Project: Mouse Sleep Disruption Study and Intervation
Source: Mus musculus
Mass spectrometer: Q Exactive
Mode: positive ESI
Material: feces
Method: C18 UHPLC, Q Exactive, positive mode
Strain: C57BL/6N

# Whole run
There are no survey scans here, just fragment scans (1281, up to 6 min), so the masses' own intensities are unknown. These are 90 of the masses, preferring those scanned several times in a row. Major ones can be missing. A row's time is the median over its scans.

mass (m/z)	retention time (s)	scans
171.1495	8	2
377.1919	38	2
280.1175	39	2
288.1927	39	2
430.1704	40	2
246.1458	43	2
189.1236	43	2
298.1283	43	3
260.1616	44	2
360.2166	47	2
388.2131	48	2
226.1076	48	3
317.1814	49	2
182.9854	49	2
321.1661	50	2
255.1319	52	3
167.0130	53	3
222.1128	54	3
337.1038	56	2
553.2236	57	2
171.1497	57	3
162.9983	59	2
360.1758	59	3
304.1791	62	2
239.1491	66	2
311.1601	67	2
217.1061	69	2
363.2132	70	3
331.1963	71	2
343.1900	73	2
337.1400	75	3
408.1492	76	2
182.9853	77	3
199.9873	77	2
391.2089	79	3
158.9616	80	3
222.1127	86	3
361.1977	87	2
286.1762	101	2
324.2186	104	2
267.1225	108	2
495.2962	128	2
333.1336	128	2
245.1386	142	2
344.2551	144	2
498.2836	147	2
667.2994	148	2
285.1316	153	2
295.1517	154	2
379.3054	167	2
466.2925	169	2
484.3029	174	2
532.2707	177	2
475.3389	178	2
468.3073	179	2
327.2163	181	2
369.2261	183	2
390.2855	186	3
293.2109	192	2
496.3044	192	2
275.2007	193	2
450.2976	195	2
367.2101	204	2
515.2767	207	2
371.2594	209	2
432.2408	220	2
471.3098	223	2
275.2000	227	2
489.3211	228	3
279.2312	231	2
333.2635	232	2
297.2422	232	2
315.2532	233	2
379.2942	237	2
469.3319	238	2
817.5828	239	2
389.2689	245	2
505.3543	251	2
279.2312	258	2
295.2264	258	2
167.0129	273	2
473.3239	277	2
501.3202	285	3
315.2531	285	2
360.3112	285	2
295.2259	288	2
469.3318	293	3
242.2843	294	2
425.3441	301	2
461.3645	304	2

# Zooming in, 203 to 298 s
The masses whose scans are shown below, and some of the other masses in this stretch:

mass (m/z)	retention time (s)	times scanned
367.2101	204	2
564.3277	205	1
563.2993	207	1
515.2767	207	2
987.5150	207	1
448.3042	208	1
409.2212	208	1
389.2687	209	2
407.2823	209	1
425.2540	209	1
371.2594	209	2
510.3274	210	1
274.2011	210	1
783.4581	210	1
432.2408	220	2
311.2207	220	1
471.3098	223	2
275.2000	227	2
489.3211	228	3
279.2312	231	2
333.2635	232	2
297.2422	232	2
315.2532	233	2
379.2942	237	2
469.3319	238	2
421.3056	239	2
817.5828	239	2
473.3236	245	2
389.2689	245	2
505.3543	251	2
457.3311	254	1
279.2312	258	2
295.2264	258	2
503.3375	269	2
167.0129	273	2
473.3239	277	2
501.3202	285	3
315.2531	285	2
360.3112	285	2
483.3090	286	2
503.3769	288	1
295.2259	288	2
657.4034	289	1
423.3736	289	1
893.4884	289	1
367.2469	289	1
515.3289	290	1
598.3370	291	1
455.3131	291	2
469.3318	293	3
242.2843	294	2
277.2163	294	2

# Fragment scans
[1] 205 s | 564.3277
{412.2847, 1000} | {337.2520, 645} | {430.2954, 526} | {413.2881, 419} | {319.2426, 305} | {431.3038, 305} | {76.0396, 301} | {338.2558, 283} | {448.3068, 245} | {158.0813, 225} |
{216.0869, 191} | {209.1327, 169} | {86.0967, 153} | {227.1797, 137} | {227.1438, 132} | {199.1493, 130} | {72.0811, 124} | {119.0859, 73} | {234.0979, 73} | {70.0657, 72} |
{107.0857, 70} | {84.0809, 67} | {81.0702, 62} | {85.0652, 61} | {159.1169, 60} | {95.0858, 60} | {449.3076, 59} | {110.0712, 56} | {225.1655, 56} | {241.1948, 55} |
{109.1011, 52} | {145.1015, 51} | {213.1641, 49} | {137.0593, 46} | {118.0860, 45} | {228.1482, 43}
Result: Formula candidates: C27H51NO9P+ 0.09. Fragments with one fitting formula: 119.0859 C9H11+, 86.0967 C5H12N+, 76.0396 C2H6NO2+, 72.0811 C4H10N+, 70.0657 C4H8N+.

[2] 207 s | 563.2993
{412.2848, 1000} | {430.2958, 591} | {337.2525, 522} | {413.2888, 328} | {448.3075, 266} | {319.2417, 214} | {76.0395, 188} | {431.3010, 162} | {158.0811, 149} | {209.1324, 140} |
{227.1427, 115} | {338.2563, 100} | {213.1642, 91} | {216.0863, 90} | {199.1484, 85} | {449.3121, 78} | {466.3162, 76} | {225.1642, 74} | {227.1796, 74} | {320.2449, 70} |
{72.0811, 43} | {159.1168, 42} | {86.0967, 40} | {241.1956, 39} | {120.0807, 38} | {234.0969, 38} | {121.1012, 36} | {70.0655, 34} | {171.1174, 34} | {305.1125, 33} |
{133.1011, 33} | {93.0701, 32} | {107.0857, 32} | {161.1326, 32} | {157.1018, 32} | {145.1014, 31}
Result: Tentatively CC(CCC(=O)NCC(=O)O)C1CCC2C3C(O)CC4CC(OS(=O)(=O)O)CCC4(C)C3CC(O)C12C or a related isomer (C26H43NO9S, [M+NH4]+). Confidence 0.52. Likely class: Steroids and steroid derivatives.
Structure candidates for C26H43NO9S [M+NH4]+, most likely first: CC(CCC(=O)NCC(=O)O)C1CCC2C3C(O)CC4CC(OS(=O)(=O)O)CCC4(C)C3CC(O)C12C, p=27% | CC(CCC(=O)NCC(=O)O)C1CCC2C3C(OS(=O)(=O)O)CC4CC(O)CCC4(C)C3CC(O)C12C, p=8% | other, p=65%

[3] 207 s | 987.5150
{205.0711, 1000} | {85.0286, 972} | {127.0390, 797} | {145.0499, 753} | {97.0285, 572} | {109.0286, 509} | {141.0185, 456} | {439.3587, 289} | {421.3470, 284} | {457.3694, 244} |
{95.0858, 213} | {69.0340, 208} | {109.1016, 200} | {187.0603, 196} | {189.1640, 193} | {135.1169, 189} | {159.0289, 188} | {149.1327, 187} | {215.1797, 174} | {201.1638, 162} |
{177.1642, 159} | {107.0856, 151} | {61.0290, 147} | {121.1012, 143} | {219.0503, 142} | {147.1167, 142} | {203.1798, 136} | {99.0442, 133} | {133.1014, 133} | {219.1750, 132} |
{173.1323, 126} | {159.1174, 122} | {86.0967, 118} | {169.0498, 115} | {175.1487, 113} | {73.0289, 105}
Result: Fragments with one fitting formula: 135.1169 C10H15+, 109.1016 C8H13+, 95.0858 C7H11+, 85.0286 C4H5O2+, 69.0340 C4H5O+.

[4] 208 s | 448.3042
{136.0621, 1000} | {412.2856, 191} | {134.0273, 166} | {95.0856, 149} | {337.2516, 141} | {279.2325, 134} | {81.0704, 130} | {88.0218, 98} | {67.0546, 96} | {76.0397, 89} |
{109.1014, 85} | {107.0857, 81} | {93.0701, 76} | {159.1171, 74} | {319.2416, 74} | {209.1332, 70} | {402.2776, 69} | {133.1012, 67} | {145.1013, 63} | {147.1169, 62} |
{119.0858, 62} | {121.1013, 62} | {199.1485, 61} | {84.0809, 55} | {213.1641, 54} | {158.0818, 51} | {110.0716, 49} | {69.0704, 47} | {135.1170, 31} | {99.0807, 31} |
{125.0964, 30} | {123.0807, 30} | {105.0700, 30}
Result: Ion formula probably C26H42NO5+. This scan alone may not settle the call. Much of the strong signal is not assigned to this ion.

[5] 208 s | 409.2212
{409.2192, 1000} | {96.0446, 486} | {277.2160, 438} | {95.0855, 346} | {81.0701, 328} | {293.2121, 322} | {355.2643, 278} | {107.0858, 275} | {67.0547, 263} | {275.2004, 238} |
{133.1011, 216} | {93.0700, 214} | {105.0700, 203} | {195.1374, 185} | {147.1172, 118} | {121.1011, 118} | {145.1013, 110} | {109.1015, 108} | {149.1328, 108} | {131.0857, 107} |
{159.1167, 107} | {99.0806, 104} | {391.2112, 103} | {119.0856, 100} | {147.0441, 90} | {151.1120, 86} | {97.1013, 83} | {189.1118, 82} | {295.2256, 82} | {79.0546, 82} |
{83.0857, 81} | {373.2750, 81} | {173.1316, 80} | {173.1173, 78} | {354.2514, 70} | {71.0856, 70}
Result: Fragments: 277.2160 C18H29O2+, 95.0855 C7H11+, 81.0701 C6H9+. Ion formula probably C20H34NaO7+. Confidence 0.69.

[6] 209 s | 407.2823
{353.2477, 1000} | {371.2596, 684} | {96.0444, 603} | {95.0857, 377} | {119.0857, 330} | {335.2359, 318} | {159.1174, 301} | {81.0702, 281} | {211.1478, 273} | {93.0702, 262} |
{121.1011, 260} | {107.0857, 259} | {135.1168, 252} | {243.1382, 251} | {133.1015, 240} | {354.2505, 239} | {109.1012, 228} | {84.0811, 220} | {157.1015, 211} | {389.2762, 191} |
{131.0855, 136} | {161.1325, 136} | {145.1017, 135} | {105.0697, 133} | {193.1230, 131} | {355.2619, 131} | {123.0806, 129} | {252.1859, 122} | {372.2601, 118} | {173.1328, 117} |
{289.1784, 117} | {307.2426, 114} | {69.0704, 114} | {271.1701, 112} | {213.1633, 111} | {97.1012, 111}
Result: Losses from the precursor: 2 H2O to 371.2596. Fragments with one fitting formula: 159.1174 C12H15+, 119.0857 C9H11+, 95.0857 C7H11+, 93.0702 C7H9+, 81.0702 C6H9+.

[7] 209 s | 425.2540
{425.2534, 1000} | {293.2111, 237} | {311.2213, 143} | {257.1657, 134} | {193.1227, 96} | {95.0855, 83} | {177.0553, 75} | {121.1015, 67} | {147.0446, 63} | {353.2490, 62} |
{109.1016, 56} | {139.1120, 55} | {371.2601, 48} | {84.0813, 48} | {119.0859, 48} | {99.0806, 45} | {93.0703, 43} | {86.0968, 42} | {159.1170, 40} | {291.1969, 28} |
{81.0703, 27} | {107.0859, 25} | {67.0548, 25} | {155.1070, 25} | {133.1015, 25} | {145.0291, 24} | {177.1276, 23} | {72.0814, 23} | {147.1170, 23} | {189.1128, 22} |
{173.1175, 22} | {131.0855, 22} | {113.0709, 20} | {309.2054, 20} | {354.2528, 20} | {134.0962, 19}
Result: Losses from the precursor: C5H8O4 to 293.2111. Fragments with one fitting formula: 121.1015 C9H13+, 119.0859 C9H11+, 109.1016 C8H13+, 95.0855 C7H11+, 84.0813 C5H10N+.

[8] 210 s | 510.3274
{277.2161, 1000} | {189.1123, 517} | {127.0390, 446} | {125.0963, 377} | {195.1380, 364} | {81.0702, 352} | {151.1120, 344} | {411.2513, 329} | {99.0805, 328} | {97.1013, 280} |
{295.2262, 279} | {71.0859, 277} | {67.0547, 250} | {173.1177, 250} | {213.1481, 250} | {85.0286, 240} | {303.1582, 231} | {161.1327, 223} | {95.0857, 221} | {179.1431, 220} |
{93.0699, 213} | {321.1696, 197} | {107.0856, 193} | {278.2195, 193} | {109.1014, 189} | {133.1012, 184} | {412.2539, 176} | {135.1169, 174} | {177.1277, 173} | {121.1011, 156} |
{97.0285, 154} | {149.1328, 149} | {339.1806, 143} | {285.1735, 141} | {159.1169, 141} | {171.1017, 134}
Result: C24H48NO10+; most likely C24H44O10 as [M+NH4]+. No structure assigned. Confidence 0.87.

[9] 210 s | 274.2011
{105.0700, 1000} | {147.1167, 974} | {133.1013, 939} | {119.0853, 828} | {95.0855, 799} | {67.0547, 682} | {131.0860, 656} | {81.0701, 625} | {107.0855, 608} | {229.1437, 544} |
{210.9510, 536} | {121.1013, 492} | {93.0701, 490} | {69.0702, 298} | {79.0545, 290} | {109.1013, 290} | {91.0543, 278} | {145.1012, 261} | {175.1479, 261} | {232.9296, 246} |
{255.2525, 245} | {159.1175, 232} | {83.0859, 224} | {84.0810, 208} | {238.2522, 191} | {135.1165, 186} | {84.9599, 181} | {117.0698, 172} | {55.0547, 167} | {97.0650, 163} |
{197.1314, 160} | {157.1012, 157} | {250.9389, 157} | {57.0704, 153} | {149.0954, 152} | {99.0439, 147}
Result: Fragment formulas: 147.1167 C11H15+, 133.1013 C10H13+, 119.0853 C9H11+, 105.0700 C8H9+. C14H28NO4+; most likely C14H27NO4 as [M+H]+. No structure assigned. Confidence 0.71.

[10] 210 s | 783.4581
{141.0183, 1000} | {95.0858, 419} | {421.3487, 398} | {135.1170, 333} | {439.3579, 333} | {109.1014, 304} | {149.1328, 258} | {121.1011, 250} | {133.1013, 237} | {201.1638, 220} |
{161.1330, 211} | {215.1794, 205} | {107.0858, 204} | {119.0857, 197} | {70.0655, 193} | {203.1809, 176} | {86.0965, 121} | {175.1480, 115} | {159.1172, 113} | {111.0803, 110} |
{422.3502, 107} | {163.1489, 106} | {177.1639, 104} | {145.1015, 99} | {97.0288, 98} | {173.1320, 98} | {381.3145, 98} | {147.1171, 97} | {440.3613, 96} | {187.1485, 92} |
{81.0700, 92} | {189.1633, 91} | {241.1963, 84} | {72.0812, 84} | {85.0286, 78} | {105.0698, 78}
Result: Fragments with one fitting formula: 149.1328 C11H17+, 135.1170 C10H15+, 121.1011 C9H13+, 109.1014 C8H13+, 95.0858 C7H11+.

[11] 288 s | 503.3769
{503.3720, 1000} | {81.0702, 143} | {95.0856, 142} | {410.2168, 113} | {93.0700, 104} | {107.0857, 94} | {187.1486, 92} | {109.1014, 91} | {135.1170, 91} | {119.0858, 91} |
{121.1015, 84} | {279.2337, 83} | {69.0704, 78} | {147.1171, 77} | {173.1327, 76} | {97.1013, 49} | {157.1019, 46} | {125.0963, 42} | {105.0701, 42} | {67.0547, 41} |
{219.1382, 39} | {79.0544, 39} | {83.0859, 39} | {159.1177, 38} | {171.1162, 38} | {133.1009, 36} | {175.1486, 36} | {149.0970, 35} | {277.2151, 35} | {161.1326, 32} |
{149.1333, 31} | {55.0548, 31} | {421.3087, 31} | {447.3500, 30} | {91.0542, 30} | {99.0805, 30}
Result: Ion formula probably C31H51O5+. This scan alone may not settle the call. Confidence 0.67.

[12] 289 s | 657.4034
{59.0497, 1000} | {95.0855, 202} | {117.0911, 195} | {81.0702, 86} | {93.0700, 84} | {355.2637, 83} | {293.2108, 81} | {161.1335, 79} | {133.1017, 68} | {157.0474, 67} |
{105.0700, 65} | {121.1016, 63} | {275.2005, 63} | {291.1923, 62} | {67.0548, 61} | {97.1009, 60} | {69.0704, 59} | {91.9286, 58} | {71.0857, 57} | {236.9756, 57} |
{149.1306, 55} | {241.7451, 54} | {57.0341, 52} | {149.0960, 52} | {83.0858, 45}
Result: Fragments with one fitting formula: 161.1335 C12H17+, 95.0855 C7H11+, 93.0700 C7H9+, 81.0702 C6H9+, 59.0497 C3H7O+.

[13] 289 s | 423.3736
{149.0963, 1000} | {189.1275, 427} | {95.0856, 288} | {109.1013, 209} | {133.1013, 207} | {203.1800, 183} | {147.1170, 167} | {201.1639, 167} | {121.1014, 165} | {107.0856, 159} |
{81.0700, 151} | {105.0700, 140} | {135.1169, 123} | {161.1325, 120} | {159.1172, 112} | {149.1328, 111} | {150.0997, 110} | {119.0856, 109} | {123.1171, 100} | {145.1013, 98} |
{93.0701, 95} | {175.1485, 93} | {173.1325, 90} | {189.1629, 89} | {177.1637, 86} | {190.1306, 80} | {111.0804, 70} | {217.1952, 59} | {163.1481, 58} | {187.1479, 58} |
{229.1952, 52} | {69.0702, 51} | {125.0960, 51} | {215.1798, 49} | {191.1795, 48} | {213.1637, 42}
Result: Fragments with one fitting formula: 147.1170 C11H15+, 133.1013 C10H13+, 121.1014 C9H13+, 109.1013 C8H13+, 95.0856 C7H11+.

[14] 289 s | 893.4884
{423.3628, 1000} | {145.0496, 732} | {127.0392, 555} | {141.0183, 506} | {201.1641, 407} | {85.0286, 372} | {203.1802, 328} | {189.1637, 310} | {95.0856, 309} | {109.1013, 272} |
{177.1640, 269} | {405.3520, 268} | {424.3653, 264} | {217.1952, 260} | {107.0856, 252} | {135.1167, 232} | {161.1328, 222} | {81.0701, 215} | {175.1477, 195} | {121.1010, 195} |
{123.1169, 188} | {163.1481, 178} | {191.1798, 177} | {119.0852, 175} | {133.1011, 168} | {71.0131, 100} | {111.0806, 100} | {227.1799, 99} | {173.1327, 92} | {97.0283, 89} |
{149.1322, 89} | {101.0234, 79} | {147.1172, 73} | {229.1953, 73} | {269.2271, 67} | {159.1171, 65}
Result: Peaks explained: 423.3628 C30H47O+, 201.1641 C15H21+, 145.0496 C6H9O4+, 141.0183 C6H5O4+, 127.0392 C6H7O3+, 85.0286 C4H5O2+. Ion formula probably C47H73O16+. Confidence 0.72.

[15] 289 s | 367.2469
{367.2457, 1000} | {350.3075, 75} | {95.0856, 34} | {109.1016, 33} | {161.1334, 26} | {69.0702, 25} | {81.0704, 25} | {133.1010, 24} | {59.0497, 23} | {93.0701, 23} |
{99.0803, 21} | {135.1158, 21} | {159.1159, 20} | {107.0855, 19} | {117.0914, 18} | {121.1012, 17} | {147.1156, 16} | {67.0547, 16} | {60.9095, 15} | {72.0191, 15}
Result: Assigned ions: 161.1334 C12H17+, 109.1016 C8H13+, 95.0856 C7H11+, 69.0702 C5H9+. Ion formula probably C21H35O5+. Confidence 0.71.

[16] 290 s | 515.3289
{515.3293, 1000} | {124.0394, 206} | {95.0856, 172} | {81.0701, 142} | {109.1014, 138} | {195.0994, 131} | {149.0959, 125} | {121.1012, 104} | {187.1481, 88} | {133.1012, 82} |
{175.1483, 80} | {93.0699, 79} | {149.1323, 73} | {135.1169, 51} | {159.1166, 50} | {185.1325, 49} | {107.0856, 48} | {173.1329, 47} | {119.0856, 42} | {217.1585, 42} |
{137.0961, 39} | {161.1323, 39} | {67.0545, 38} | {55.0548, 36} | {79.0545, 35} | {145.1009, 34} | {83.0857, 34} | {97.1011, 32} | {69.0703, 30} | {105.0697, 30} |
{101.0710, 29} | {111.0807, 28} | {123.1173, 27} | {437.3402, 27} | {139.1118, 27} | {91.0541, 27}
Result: Fragments with one fitting formula: 133.1012 C10H13+, 121.1012 C9H13+, 109.1014 C8H13+, 95.0856 C7H11+, 81.0701 C6H9+.

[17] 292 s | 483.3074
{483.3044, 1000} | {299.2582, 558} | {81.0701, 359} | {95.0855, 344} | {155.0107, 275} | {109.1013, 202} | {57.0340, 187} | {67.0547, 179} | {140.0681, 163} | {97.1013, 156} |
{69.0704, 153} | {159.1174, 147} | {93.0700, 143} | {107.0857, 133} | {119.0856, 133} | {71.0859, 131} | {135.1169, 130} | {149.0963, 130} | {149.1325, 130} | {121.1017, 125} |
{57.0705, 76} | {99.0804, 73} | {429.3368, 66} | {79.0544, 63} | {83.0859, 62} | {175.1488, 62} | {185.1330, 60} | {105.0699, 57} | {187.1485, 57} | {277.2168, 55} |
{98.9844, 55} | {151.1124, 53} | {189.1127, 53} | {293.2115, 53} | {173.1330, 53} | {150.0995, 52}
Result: Formula candidates: C23H48O8P+ 0.43. Fragments with one fitting formula: 109.1013 C8H13+, 95.0855 C7H11+, 81.0701 C6H9+, 67.0547 C5H7+, 57.0340 C3H5O+.

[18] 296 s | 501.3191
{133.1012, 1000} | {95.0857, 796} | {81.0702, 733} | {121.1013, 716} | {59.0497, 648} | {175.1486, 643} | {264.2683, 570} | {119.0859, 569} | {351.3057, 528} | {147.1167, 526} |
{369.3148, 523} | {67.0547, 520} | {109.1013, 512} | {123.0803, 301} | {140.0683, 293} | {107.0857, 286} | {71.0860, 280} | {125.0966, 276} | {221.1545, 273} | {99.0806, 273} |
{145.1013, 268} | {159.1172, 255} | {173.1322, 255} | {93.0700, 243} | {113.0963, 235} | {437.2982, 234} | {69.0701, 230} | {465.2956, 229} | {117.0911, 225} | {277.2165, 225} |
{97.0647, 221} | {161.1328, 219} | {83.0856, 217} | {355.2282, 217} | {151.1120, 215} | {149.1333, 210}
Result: Ion formula probably C30H45O6+. This scan alone may not settle the call. Confidence 0.89.

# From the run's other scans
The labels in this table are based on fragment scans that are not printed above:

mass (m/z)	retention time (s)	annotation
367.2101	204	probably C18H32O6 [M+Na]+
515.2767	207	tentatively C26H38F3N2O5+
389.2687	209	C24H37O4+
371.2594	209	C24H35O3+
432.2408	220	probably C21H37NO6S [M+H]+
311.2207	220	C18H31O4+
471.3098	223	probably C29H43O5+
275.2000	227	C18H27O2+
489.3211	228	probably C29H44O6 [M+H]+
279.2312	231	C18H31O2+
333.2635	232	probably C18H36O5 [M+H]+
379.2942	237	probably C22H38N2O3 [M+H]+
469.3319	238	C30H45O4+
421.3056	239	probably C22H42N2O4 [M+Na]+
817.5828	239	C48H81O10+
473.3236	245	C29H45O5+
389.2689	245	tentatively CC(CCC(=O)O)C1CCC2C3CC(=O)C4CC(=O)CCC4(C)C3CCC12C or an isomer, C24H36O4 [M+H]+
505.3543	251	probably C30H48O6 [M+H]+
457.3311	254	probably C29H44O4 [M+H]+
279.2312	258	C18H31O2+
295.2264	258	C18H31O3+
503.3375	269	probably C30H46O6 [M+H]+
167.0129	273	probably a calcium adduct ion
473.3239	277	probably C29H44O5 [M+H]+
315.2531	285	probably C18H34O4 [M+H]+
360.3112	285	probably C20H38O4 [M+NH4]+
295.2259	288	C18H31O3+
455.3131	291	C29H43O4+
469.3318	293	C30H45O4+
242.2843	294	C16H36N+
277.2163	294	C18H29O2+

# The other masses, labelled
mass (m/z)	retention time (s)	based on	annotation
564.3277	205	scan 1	no label
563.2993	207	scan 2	tentatively CC(CCC(=O)NCC(=O)O)C1CCC2C3C(O)CC4CC(OS(=O)(=O)O)CCC4(C)C3CC(O)C12C or an isomer, C26H43NO9S [M+NH4]+
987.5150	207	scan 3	no label
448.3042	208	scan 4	tentatively C26H42NO5+ (the spectrum may be mixed)
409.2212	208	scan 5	tentatively C20H34NaO7+
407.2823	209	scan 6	no label
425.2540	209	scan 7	no label
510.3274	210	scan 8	probably C24H44O10 [M+NH4]+
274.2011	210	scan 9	probably C14H27NO4 [M+H]+
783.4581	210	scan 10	no label
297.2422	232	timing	probably [M+H-2H2O]+ of the molecule that gives 333.2635 (C18H36O5)
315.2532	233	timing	probably [M+H-H2O]+ of the molecule that gives 333.2635 (C18H36O5)
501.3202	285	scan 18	tentatively C30H45O6+
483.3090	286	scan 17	no label
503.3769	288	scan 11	tentatively C31H51O5+
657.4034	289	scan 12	no label
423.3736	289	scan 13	no label
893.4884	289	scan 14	tentatively C47H73O16+
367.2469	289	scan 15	tentatively C21H35O5+
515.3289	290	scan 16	no label
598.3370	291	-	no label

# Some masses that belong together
- At 232 s, 3 masses probably come from one molecule, C18H36O5: 333.2635 [M+H]+, 315.2532 [M+H-H2O]+ and 297.2422 [M+H-2H2O]+.